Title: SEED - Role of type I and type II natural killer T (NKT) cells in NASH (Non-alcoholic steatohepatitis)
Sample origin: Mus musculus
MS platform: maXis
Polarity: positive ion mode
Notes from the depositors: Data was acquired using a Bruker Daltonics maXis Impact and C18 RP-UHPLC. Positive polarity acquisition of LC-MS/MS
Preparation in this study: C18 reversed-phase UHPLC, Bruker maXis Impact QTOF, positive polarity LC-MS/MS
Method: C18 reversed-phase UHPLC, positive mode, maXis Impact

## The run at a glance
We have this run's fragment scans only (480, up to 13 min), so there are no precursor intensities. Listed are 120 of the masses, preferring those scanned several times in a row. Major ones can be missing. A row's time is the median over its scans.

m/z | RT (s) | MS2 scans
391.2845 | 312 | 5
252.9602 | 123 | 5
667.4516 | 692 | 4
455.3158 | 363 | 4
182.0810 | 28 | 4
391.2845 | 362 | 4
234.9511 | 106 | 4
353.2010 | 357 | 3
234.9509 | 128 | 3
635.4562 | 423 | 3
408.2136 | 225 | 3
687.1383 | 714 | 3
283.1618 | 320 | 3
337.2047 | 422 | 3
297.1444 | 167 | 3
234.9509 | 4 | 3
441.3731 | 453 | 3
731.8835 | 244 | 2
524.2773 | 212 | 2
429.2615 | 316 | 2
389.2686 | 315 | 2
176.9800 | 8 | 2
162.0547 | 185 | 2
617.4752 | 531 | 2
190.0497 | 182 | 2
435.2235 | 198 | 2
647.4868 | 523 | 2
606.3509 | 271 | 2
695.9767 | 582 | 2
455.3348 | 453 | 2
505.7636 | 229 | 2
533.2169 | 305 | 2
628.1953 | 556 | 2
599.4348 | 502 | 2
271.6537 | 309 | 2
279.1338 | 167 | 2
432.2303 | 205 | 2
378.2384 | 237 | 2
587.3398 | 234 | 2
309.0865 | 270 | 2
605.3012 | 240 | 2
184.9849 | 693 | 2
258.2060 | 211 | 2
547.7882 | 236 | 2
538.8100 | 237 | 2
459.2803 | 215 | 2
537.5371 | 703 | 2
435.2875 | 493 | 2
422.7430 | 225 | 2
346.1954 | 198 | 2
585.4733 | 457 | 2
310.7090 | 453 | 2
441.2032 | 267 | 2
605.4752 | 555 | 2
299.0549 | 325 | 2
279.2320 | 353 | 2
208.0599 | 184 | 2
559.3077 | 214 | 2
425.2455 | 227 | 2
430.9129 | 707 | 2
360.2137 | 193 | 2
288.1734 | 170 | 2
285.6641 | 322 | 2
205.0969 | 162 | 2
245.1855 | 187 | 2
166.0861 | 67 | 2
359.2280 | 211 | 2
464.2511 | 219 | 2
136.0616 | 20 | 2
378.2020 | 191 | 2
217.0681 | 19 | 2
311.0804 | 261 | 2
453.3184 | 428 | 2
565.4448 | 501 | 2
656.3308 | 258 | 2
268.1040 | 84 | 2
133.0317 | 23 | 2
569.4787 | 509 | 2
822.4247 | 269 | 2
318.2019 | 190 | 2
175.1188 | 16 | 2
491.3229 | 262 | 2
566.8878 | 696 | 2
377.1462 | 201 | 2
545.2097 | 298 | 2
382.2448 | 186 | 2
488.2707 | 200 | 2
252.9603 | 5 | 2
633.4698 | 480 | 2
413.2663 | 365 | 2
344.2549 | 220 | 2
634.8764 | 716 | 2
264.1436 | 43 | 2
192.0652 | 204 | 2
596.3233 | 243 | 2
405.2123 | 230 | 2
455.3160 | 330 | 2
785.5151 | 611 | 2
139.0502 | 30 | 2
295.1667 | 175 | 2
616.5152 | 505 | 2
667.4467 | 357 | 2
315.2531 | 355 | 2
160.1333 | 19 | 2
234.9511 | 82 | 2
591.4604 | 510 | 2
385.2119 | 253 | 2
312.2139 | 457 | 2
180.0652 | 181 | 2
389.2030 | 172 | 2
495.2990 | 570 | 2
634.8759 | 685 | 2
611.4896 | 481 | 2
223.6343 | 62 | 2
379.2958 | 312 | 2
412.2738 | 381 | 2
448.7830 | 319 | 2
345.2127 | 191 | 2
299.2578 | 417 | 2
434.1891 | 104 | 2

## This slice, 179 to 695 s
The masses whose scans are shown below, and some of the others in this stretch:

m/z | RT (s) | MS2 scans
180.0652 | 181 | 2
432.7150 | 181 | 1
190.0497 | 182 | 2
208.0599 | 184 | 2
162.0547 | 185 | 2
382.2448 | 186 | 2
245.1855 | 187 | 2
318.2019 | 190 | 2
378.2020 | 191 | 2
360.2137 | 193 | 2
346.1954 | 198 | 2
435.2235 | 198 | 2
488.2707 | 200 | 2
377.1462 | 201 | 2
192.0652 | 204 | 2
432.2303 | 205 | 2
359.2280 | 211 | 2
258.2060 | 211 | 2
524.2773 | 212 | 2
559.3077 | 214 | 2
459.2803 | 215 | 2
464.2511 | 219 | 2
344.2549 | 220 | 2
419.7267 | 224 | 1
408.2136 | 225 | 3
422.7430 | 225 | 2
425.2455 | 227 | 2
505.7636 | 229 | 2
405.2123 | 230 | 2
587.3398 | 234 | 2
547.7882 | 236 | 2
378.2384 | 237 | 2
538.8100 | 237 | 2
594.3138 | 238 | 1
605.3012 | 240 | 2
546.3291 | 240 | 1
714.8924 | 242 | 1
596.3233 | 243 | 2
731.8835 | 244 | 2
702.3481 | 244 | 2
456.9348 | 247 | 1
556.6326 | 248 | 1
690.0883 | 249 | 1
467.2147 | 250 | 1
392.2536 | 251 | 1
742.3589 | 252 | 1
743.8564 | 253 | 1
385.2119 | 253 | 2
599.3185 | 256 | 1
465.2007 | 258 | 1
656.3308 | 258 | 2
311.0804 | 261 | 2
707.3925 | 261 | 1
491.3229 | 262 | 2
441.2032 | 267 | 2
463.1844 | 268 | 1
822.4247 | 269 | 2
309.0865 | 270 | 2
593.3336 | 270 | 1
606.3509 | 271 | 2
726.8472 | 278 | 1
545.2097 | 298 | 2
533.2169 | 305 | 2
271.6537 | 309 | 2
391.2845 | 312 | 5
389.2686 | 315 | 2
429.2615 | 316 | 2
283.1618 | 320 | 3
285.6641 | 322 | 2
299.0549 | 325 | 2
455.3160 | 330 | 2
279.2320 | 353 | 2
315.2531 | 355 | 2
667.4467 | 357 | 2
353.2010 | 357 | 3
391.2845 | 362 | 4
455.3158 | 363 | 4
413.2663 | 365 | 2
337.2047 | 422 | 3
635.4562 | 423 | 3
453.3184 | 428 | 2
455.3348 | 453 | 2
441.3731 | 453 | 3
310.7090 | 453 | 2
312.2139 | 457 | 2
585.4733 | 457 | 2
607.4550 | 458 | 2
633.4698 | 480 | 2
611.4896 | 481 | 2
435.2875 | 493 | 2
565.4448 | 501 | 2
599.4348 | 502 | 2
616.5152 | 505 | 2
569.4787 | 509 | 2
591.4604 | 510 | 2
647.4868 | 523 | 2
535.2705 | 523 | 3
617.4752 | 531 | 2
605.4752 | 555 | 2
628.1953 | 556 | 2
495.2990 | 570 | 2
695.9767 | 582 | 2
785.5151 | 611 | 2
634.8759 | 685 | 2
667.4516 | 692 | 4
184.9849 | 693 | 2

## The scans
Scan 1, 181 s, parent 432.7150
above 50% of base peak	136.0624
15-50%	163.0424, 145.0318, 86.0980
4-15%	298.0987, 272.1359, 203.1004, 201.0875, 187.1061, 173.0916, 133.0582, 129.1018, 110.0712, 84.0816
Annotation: By mass alone: 173.0916 C7H13N2O3+, 110.0712 C5H8N3+, 84.0816 C5H10N+. No confident formula. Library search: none.

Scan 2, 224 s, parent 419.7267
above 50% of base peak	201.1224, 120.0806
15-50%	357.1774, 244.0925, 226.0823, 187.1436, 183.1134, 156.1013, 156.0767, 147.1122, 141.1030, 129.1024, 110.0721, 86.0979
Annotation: By mass alone: 156.0767 C6H10N3O2+, 147.1122 C6H15N2O2+, 141.1030 C7H13N2O+, 129.1024 C6H13N2O+, 120.0806 C8H10N+. No confident formula. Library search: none.

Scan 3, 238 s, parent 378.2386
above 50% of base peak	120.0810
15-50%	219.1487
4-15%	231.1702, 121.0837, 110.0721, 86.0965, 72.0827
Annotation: Assigned product ions: 219.1487 C13H19N2O+, 120.0810 C8H10N+. Likely formula C20H31N3O4 ([M+H]+, ion C20H32N3O4+).
Candidates for C20H31N3O4 [M+H]+, with the chance of each: Phe-Val-Ile, CCC(C)C(NC(=O)C(NC(=O)C(N)Cc1ccccc1)C(C)C)C(=O)O (5%); Phe-Leu-Val, CC(C)CC(NC(=O)C(N)Cc1ccccc1)C(=O)NC(C(=O)O)C(C)C (5%); Phe-Ile-Val, CCC(C)C(NC(=O)C(N)Cc1ccccc1)C(=O)NC(C(=O)O)C(C)C (4%); something else (86%)

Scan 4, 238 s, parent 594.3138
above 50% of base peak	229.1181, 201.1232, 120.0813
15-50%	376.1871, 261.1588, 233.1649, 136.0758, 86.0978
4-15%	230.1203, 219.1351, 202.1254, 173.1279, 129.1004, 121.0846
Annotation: Fragment formulas: 229.1181 C10H17N2O4+, 201.1232 C9H17N2O3+, 120.0813 C8H10N+. [M+H]+ of C28H43N5O9; a weak lead is CC(C)CC(NC(=O)C(NC(=O)C(N)CCC(=O)O)C(C)C)C(=O)NC(Cc1ccccc1)C(=O)NC(CO)C(=O)O or something close to it.

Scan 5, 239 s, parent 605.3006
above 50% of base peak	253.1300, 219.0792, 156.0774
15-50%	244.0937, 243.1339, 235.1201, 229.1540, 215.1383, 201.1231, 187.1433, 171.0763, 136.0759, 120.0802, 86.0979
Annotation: By mass alone: 171.0763 C7H11N2O3+, 136.0759 C8H10NO+, 120.0802 C8H10N+. No confident formula. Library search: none.

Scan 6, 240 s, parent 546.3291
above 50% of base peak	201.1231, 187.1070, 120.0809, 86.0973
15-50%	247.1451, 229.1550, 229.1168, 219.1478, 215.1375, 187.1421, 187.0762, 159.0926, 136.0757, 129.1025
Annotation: Fragments: 247.1451 C14H19N2O2+, 201.1231 C9H17N2O3+, 187.1070 C8H15N2O3+, 136.0757 C8H10NO+, 120.0809 C8H10N+, 86.0973 C5H12N+. Ion formula probably C28H44N5O6+.

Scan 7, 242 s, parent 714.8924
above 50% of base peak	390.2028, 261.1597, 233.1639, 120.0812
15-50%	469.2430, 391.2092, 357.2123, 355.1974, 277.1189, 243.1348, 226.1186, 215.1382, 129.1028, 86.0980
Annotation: By mass alone: 129.1028 C6H13N2O+, 120.0812 C8H10N+. No confident formula. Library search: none.

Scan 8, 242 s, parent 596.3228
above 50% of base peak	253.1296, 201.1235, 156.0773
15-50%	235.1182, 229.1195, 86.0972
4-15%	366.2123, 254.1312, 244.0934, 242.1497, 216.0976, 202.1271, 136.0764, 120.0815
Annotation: By mass alone: 136.0764 C8H10NO+, 120.0815 C8H10N+, 86.0972 C5H12N+. No confident formula. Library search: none.

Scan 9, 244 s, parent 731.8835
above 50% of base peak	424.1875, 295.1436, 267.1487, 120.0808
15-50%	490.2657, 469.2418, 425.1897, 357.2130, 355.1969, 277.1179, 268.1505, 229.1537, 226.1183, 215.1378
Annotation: By mass alone: 120.0808 C8H10N+. No confident formula. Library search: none.

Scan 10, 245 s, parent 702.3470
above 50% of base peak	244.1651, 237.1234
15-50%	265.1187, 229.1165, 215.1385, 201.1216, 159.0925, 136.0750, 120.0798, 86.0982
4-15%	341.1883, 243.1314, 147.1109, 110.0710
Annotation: By mass alone: 110.0710 C5H8N3+. Ranked ion formulas (unconfirmed): C42H45FN5O4+ 0.36; C39H46F2N5O5+ 0.35. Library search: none.

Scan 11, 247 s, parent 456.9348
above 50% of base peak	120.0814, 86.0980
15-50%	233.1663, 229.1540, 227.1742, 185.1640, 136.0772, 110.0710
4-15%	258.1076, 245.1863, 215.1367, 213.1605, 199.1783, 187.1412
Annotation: By mass alone: 120.0814 C8H10N+, 110.0710 C5H8N3+. No confident formula. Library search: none.

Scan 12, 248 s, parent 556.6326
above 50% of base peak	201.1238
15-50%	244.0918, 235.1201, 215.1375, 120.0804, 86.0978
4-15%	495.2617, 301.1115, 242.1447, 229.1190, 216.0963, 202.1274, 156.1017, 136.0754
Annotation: By mass alone: 120.0804 C8H10N+. No confident formula. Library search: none.

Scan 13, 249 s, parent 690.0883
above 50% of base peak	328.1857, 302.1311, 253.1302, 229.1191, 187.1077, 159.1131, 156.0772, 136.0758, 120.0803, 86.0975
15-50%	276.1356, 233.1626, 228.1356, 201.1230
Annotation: By mass alone: 159.1131 C7H15N2O2+, 136.0758 C8H10NO+, 120.0803 C8H10N+. No confident formula. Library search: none.

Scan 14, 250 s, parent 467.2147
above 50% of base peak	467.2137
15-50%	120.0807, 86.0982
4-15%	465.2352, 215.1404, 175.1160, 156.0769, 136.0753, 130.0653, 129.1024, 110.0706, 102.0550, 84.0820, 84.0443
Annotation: Tentatively JBIR-94, COc1cc(CCC(=O)NCCCCNC(=O)CCc2ccc(O)c(OC)c2)ccc1O (C24H32N2O6, [M+Na]+). Another ion of the same compound would help confirm this.

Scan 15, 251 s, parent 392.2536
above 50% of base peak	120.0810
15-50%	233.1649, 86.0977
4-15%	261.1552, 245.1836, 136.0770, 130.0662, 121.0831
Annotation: Likely formula C21H33N3O4 ([M+H]+, ion C21H34N3O4+). This scan alone may not settle the call.

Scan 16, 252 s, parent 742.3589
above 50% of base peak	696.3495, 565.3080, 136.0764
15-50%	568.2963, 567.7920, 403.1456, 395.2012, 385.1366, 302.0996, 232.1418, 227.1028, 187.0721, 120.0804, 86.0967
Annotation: By mass alone: 136.0764 C8H10NO+, 120.0804 C8H10N+, 86.0967 C5H12N+. No confident formula. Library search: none.

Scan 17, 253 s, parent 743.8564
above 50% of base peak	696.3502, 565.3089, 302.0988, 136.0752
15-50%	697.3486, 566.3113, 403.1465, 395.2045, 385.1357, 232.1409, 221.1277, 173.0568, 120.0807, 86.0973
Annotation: By mass alone: 120.0807 C8H10N+. No confident formula. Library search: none.

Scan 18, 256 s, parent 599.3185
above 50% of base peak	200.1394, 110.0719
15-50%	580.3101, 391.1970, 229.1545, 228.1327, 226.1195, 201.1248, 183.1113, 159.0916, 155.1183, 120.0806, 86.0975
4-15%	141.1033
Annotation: By mass alone: 159.0916 C10H11N2+, 155.1183 C8H15N2O+, 120.0806 C8H10N+. No confident formula. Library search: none.

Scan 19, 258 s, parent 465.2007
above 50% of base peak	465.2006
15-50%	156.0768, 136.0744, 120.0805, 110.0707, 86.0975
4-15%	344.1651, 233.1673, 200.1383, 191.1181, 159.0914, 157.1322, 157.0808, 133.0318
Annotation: Ion formula probably C24H30N2NaO6+. Another ion of the same compound would help confirm this.

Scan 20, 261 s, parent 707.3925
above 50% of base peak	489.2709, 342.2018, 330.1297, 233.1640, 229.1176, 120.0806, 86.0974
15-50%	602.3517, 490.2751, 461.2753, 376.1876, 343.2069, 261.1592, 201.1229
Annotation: Fragment formulas: 342.2018 C16H28N3O5+, 229.1176 C10H17N2O4+, 86.0974 C5H12N+. Likely formula C34H54N6O10 ([M+H]+, ion C34H55N6O10+).

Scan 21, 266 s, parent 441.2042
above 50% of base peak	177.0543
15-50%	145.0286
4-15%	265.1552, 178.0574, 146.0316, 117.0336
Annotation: Assigned product ions: 265.1552 C14H21N2O3+, 177.0543 C10H9O3+, 145.0286 C9H5O2+, 117.0336 C8H5O+. Level 3: C24H28N2O6 | [M+H]+ | Diferuloyl putrescine or isomer | COc1cc(C=CC(=O)NCCCCNC(=O)C=Cc2ccc(O)c(OC)c2)ccc1O

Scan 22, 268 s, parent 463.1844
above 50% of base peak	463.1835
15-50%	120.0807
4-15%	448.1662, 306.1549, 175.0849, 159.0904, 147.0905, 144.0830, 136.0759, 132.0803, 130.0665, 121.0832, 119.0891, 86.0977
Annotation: Elutes with scan 21, and the two masses fit one molecule, C24H28N2O6, as [M+H]+ there and [M+Na]+ here. That would make the ion C24H28N2NaO6+.

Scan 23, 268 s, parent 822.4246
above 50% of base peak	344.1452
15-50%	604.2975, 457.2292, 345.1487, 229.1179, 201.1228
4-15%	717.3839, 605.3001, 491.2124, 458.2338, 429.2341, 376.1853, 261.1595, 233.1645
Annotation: Peaks explained: 717.3839 C35H53N6O10+, 261.1595 C15H21N2O2+, 229.1179 C10H17N2O4+, 201.1228 C9H17N2O3+. Likely formula C38H59N7O13 ([M+H]+, ion C38H60N7O13+).

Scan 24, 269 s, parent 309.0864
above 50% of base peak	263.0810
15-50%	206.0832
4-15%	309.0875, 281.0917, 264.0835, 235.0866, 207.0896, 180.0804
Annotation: Losses from the precursor: CO to 281.0917, CH2O2 to 263.0810. Assigned product ions: 281.0917 C16H13N2O3+, 263.0810 C16H11N2O2+. Likely Flazin, O=C(O)c1cc2c([nH]c3ccccc32)c(-c2ccc(CO)o2)n1 (C17H12N2O4, [M+H]+). Class: Harmala alkaloids.
Candidates for C17H12N2O4 [M+H]+, with the chance of each: Flazin, O=C(O)c1cc2c([nH]c3ccccc32)c(-c2ccc(CO)o2)n1 (81%); something else (19%)

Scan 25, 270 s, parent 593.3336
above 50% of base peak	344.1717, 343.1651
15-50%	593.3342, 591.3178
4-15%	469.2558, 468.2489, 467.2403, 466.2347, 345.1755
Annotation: Fragments: 468.2489 C26H34N3O5+, 343.1651 C19H23N2O4+. Likely formula C33H44N4O6 ([M+H]+, ion C33H45N4O6+).
Candidates for C33H44N4O6 [M+H]+, with the chance of each: CCC1=C(C)C(=O)NC1CC1=NC(=Cc2[nH]c(CC3NC(=O)C(CC)C3C)c(C)c2CCC(=O)O)C(CCC(=O)O)=C1C (in silico) (12%); CCC=C(C)C(Cc1[nH]c(C=C2N=C(CC3NC(=O)C(C)=C3CC)C(C)=C2CCC(=O)O)c(CCC(=O)O)c1C)NC=O (4%); something else (84%)

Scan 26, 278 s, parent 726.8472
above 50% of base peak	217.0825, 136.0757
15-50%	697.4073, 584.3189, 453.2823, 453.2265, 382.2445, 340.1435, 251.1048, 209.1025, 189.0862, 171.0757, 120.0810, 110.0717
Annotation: By mass alone: 171.0757 C7H11N2O3+, 136.0757 C8H10NO+, 120.0810 C8H10N+. No confident formula. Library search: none.

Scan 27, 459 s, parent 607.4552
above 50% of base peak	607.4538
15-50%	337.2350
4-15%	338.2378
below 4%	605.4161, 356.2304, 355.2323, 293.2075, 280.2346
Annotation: Fragment formulas: 337.2350 C18H34NaO4+, 293.2075 C16H30NaO3+. Ion formula probably C34H64NaO7+.

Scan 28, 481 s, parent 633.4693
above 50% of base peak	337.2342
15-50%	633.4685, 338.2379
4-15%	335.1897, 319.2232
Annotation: Peaks explained: 337.2342 C18H34NaO4+, 319.2232 C18H32NaO3+. Likely formula C36H66O7 ([M+Na]+, ion C36H66NaO7+).
Candidates for C36H66O7 [M+Na]+, with the chance of each: CCCCCC=CCC(O)C(O)CCCCCCCC(=O)OC(CCCCCCCC(=O)O)C(O)CC=CCCCCC (in silico) (6%); CCCCCC=CCC(O)C(O)CCCCCCCC(=O)OC(CC=CCCCCC)C(O)CCCCCCCC(=O)O (in silico) (3%); CCCCCCC(O)CC=CCCCCCCC(O)C(=O)OC(CCCCCCC=CCC(O)CCCCCC)C(=O)O (in silico) (3%); something else (88%)

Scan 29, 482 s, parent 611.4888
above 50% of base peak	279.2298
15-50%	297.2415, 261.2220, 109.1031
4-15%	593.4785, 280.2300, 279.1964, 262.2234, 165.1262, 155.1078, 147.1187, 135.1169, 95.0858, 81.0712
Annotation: Elutes with scan 28, and together they fit one molecule, C36H66O7, as [M+Na]+ there and [M+H]+ here. The ion is then C36H67O7+.

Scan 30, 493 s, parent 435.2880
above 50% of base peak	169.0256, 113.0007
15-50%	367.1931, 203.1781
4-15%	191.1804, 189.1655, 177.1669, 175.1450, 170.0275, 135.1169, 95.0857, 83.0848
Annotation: By mass alone: 95.0857 C7H11+, 83.0848 C6H11+. No confident formula. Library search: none.

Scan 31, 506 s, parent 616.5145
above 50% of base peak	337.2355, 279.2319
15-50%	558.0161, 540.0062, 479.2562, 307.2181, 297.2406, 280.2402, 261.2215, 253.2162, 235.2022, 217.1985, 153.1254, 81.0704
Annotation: Fragment formulas: 279.2319 C18H31O2+, 261.2215 C18H29O+. Ion formula probably C35H70NO7+.

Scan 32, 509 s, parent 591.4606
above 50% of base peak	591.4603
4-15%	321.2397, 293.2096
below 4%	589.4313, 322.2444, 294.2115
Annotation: Ion formula probably C34H64NaO6+. This scan alone may not settle the call.

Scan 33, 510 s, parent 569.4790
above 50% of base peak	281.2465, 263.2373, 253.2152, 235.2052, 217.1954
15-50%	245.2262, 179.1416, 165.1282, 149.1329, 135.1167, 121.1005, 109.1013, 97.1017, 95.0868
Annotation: Ranked ion formulas (unconfirmed): C34H65O6+ 0.52. If right, neutral C34H64O6, [M+H]+. Under C34H65O6+: fragments: 253.2152 C16H29O2+, 235.2052 C16H27O+, 217.1954 C16H25+. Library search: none.

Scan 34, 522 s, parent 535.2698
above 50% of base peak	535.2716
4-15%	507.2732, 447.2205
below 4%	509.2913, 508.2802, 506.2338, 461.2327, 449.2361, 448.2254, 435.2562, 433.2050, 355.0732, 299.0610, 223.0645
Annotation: Reads as siloxane background ion. This scan alone may not settle the call.

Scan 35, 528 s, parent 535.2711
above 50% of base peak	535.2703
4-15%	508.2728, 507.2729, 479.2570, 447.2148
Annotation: Reads as siloxane background ion. This scan alone may not settle the call.

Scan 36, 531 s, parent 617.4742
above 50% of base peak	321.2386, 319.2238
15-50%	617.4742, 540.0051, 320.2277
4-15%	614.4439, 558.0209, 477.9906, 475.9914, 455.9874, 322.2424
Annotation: Likely formula C36H66O6 ([M+Na]+, ion C36H66NaO6+). This scan alone may not settle the call.

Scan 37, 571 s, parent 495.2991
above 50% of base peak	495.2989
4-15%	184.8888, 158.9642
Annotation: Ion formula probably C33H39N2O2+. This scan alone may not settle the call.

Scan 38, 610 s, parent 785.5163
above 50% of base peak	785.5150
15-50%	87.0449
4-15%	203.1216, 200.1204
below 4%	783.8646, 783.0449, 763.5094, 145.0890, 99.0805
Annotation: By mass alone: 99.0805 C6H11O+, 87.0449 C4H7O2+. No confident formula. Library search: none.

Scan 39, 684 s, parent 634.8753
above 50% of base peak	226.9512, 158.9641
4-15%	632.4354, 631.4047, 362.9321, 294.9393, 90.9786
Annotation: Reads as salt cluster ion.

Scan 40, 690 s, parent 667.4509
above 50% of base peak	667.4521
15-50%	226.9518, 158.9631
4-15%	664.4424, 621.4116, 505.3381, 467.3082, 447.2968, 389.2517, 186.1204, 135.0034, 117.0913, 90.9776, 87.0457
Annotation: Losses from the precursor: C2H6O to 621.4116. By mass alone: 117.0913 C6H13O2+. No confident formula. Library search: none.

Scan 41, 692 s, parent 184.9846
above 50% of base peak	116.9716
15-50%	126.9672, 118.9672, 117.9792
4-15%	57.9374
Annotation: Reads as inorganic or metal-containing ion.

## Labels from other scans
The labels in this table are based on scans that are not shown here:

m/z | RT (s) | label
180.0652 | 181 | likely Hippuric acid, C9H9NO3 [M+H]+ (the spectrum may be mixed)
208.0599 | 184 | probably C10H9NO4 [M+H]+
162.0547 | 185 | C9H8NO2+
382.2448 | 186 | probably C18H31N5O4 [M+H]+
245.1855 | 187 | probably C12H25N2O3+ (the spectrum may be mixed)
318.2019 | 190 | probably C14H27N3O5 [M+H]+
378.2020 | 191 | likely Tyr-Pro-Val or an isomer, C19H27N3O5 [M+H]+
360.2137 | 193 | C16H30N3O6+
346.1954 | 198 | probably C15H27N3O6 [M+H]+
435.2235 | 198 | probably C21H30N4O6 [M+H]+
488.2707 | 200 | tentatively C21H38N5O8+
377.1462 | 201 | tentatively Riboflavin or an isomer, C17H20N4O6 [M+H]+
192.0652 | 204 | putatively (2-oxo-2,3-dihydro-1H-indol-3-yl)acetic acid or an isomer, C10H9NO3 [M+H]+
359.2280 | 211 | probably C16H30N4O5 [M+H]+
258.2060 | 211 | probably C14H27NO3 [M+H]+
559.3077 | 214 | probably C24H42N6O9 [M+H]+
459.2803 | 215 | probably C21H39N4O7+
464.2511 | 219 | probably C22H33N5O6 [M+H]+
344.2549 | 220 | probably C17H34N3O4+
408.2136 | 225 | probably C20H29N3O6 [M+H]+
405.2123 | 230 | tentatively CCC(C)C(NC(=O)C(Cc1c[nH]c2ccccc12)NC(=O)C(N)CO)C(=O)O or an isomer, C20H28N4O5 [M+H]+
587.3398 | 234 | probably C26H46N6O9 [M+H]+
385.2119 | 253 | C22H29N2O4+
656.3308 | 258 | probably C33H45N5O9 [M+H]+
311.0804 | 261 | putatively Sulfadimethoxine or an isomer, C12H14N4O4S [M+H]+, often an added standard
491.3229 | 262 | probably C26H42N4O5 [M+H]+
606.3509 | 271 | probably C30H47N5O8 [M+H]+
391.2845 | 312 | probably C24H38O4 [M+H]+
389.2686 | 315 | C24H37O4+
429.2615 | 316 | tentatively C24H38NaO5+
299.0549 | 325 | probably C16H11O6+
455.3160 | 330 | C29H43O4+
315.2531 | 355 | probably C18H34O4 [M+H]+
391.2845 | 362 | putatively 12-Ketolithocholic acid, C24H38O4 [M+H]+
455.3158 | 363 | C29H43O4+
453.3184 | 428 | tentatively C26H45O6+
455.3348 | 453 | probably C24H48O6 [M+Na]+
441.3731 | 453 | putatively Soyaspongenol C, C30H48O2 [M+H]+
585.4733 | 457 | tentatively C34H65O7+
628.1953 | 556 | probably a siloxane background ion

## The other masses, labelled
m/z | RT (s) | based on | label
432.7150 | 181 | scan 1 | unlabelled
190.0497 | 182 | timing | probably [M+H-H2O]+ of the molecule that gives 208.0599 (C10H9NO4)
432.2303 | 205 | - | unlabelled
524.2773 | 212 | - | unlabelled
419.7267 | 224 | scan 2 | unlabelled
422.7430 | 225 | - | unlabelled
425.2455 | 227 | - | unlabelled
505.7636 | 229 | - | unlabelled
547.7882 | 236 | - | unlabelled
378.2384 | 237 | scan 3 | probably C20H31N3O4 [M+H]+
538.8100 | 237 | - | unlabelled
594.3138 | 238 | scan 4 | tentatively CC(C)CC(NC(=O)C(NC(=O)C(N)CCC(=O)O)C(C)C)C(=O)NC(Cc1ccccc1)C(=O)NC(CO)C(=O)O or an isomer, C28H43N5O9 [M+H]+
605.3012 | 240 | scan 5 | unlabelled
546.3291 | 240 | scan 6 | tentatively C28H44N5O6+
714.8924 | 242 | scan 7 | unlabelled
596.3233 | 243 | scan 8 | unlabelled
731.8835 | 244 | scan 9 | unlabelled
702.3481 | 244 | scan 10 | unlabelled
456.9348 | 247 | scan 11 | unlabelled
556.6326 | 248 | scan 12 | unlabelled
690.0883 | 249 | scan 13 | unlabelled
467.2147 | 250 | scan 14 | tentatively JBIR-94, C24H32N2O6 [M+Na]+
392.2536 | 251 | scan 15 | probably C21H33N3O4 [M+H]+
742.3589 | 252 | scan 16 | unlabelled
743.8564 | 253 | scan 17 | unlabelled
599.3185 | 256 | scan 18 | unlabelled
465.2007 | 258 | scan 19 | tentatively C24H30N2NaO6+
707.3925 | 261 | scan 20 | probably C34H54N6O10 [M+H]+
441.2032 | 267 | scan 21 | tentatively Diferuloyl putrescine or an isomer, C24H28N2O6 [M+H]+
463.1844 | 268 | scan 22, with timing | probably [M+Na]+ of the molecule that gives 441.2032 (tentatively Diferuloyl putrescine or an isomer)
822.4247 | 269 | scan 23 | probably C38H59N7O13 [M+H]+
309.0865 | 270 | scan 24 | likely Flazin, C17H12N2O4 [M+H]+
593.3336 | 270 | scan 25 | probably C33H44N4O6 [M+H]+
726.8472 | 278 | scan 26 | unlabelled
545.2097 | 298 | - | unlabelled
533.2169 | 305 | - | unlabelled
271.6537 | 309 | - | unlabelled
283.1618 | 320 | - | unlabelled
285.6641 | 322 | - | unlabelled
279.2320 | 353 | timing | probably [M+H-2H2O]+ of the molecule that gives 315.2531 (C18H34O4)
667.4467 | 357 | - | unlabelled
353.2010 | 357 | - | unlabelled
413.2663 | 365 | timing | probably [M+Na]+ of the molecule that gives 391.2845 (putatively 12-Ketolithocholic acid)
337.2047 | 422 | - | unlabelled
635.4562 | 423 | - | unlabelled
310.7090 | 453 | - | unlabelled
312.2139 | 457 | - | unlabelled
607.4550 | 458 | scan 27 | tentatively C34H64NaO7+
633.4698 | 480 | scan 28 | probably C36H66O7 [M+Na]+
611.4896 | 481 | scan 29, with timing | probably [M+H]+ of the molecule that gives 633.4698 (C36H66O7)
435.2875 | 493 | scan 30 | unlabelled
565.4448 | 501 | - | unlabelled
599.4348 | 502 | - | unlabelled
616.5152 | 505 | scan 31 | tentatively C35H70NO7+
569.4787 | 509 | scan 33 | unlabelled
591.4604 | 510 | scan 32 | tentatively C34H64NaO6+
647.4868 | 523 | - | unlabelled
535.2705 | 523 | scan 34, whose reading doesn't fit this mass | unlabelled
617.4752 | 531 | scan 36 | probably C36H66O6 [M+Na]+
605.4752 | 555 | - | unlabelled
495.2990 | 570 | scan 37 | tentatively C33H39N2O2+
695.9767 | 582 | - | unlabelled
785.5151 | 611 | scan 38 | unlabelled
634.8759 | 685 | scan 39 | probably a salt cluster ion
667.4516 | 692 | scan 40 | unlabelled
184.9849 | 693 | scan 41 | probably an inorganic or metal-containing ion

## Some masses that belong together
- At 184 s, 2 masses probably come from one molecule, C10H9NO4: 208.0599 [M+H]+ and 190.0497 [M+H-H2O]+.
- At 267 s, 2 masses probably come from one molecule, tentatively Diferuloyl putrescine or an isomer (C24H28N2O6): 441.2032 [M+H]+ and 463.1844 [M+Na]+.
- At 355 s, 2 masses probably come from one molecule, C18H34O4: 315.2531 [M+H]+ and 279.2320 [M+H-2H2O]+.
- At 362 s, 2 masses probably come from one molecule, putatively 12-Ketolithocholic acid (C24H38O4): 391.2845 [M+H]+ and 413.2663 [M+Na]+.
- At 480 s, 2 masses probably come from one molecule, C36H66O7: 633.4698 [M+Na]+ and 611.4896 [M+H]+.